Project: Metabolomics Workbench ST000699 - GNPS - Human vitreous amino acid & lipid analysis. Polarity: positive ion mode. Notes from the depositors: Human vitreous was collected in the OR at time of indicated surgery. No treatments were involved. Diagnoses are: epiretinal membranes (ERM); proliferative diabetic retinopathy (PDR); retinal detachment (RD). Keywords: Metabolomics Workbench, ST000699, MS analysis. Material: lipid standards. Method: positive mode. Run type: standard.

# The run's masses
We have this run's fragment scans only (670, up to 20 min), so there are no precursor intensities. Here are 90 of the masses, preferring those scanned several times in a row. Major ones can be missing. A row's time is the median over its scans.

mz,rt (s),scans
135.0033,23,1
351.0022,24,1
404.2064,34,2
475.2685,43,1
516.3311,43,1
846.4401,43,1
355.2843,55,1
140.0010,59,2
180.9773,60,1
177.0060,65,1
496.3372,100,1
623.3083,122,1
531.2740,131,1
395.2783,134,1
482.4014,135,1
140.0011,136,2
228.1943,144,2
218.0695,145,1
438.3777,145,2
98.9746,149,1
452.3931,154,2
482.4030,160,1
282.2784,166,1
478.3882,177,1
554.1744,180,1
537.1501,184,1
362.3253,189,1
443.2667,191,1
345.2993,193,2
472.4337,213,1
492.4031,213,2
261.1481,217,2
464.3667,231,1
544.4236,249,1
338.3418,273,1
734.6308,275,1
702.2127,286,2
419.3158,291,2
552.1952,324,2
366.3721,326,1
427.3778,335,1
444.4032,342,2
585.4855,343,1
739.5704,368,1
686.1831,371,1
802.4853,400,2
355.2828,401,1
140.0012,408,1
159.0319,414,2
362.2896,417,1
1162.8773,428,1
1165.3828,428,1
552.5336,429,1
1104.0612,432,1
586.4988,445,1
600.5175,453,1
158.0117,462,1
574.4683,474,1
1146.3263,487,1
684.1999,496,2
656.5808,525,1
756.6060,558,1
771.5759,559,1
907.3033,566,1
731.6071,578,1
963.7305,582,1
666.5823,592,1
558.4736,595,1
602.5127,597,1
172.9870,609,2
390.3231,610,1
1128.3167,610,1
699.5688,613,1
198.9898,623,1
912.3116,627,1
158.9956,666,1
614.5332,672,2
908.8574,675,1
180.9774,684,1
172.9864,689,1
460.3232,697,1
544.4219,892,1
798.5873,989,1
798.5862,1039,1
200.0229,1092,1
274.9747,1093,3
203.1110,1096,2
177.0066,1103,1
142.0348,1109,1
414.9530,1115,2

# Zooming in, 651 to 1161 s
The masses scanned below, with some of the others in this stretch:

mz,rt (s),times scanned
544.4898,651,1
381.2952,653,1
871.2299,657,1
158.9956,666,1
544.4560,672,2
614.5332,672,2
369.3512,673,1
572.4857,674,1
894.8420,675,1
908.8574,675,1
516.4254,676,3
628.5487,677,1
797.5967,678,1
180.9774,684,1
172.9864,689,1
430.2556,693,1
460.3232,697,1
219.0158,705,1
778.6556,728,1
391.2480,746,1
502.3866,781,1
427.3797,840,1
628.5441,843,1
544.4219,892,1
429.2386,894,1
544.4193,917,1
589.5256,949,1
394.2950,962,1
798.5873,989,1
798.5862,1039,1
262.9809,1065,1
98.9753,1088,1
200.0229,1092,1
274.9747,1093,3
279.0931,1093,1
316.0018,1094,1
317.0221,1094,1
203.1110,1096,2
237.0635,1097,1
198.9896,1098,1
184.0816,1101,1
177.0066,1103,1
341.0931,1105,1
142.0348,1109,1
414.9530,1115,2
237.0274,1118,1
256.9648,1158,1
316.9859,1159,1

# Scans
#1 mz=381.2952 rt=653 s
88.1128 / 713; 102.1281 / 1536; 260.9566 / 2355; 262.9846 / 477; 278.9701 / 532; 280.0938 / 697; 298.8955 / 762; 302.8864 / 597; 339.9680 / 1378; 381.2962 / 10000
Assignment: By mass alone: 102.1281 C6H16N+, 88.1128 C5H14N+. No confident formula. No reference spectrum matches.

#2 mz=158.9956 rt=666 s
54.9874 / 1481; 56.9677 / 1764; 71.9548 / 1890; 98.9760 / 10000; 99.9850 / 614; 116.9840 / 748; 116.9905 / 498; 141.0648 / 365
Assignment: Likely inorganic or metal-containing ion.

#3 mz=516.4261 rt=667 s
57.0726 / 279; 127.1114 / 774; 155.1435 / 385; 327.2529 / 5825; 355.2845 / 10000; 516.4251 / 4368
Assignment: Composition C29H58NO6+; not identified further. Likely class: Glycerolipids.
Annotated peaks:
- 516.4251 precursor
- 355.2845 C21H39O4+
- 327.2529 C19H35O4+
- 127.1114 C8H15O+

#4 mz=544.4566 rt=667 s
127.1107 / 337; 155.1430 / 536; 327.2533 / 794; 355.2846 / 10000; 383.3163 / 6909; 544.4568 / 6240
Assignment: Ion C31H62NO6+, likely [M+NH4]+ of C31H58O6; structure open. Likely class: Glycerolipids.
Annotated peaks:
- 544.4568 precursor
- 383.3163 C23H43O4+
- 355.2846 C21H39O4+
- 327.2533 C19H35O4+
- 155.1430 C10H19O+

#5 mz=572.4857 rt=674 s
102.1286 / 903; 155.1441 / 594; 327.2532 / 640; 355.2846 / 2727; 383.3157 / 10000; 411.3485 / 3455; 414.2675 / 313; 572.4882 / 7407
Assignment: [M+NH4]+ of TG 30:0, C33H62O6 (rule-based lipid annotation).
Annotated peaks:
- 572.4882 precursor
- 411.3485 C25H47O4+
- 383.3157 C23H43O4+
- 355.2846 C21H39O4+
- 327.2532 C19H35O4+
- 155.1441 C10H19O+
- 102.1286 C6H16N+

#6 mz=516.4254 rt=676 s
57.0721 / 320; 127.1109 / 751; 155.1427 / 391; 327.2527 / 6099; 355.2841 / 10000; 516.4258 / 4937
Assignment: Ion C29H58NO6+, likely [M+NH4]+ of C29H54O6; structure open. Likely class: Glycerolipids.
Annotated peaks:
- 516.4258 precursor
- 355.2841 C21H39O4+
- 327.2527 C19H35O4+
- 127.1109 C8H15O+

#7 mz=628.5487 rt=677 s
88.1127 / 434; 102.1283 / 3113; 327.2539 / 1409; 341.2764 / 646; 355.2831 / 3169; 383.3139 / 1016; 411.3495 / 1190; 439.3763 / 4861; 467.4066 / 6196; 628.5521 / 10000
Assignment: Composition C37H74NO6+; not identified further. Likely class: Glycerolipids.
Annotated peaks:
- 628.5521 precursor
- 439.3763 C27H51O4+
- 383.3139 C23H43O4+
- 355.2831 C21H39O4+
- 327.2539 C19H35O4+

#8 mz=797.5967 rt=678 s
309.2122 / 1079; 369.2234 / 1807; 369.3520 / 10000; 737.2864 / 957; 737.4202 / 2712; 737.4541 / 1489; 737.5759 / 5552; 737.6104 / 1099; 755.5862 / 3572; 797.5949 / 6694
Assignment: Losses from the precursor: C2H2O to 755.5862, C2H4O2 to 737.5759. No confident formula. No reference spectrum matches.

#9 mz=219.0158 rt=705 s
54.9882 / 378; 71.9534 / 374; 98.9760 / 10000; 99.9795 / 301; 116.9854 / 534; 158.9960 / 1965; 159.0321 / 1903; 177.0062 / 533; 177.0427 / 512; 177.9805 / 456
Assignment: Likely calcium adduct ion: CaC4H9N3O5+.

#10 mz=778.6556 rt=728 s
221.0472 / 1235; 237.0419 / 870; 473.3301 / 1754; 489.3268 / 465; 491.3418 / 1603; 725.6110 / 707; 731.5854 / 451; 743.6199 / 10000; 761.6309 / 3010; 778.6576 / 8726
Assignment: Losses from the precursor: NH3 to 761.6309, H2O + NH3 to 743.6199. No confident formula. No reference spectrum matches.

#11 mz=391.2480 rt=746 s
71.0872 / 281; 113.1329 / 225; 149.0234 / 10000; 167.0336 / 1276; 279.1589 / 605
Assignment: Best ion formula, uncertain: C23H35O5+. This spectrum alone may not be enough to confirm it.
Annotated peaks:
- 279.1589 C16H23O4+
- 167.0336 C8H7O4+
- 149.0234 C8H5O3+

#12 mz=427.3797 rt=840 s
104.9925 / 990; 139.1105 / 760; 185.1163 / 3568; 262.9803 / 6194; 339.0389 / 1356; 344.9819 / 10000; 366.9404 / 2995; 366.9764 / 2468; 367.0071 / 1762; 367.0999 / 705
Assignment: No confident formula. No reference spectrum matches.

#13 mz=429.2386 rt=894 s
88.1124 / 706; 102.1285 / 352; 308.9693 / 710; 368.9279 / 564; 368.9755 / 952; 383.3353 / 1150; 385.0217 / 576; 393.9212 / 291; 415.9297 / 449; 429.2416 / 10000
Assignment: By mass alone: 102.1285 C6H16N+, 88.1124 C5H14N+. No confident formula. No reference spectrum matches.

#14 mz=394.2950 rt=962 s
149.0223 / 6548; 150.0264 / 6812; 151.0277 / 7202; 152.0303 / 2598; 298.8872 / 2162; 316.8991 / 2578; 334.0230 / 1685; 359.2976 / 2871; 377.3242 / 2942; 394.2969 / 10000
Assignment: No confident formula. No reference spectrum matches.

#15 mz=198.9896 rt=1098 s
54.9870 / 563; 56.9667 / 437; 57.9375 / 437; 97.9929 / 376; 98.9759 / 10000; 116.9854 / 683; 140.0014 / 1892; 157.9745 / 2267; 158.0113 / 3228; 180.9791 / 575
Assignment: Likely inorganic or metal-containing ion.

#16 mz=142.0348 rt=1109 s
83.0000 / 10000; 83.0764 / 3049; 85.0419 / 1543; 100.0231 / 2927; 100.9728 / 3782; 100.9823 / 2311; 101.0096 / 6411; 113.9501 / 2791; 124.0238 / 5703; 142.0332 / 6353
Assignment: Losses from the precursor: H2O to 124.0238. No confident formula. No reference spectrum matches.

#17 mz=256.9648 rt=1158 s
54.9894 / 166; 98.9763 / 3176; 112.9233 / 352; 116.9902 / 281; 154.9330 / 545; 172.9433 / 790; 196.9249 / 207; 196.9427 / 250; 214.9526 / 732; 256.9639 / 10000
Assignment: Likely inorganic or metal-containing ion.

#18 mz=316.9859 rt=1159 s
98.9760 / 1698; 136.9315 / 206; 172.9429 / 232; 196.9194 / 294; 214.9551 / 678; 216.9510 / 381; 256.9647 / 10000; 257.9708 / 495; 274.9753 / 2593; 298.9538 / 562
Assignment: Likely inorganic or metal-containing ion.

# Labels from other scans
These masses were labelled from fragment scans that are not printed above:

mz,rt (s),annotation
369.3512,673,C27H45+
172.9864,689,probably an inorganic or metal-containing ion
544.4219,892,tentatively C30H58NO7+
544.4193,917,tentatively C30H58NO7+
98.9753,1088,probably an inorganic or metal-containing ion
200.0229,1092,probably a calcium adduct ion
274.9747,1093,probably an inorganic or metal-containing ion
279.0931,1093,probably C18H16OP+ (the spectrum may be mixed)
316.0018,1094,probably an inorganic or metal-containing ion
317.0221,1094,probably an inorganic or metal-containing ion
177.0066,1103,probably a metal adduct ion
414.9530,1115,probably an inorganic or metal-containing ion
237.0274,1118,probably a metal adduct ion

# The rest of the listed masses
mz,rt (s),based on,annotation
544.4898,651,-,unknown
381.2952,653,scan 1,unknown
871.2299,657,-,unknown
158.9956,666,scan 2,probably an inorganic or metal-containing ion
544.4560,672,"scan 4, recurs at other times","probably C31H58O6 [M+NH4]+ (perhaps background, or a peak's tail)"
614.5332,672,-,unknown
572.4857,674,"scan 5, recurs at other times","TG 30:0, C33H62O6 [M+NH4]+ (perhaps background, or a peak's tail)"
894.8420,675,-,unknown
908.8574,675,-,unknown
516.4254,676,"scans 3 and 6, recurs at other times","probably C29H54O6 [M+NH4]+ (perhaps background, or a peak's tail)"
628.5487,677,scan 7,C37H74NO6+
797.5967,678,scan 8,unknown
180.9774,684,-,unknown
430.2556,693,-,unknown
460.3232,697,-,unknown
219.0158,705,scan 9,probably a calcium adduct ion
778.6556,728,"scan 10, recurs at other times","unknown (perhaps background, or a peak's tail)"
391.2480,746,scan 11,tentatively C23H35O5+
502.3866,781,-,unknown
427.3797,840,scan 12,unknown
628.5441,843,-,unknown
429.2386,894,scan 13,unknown
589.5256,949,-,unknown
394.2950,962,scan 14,unknown
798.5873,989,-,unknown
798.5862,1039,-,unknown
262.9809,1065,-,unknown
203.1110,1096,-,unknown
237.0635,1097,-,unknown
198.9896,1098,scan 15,probably an inorganic or metal-containing ion
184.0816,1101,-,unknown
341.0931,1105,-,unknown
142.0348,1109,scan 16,unknown
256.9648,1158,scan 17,probably an inorganic or metal-containing ion
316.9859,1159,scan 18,probably an inorganic or metal-containing ion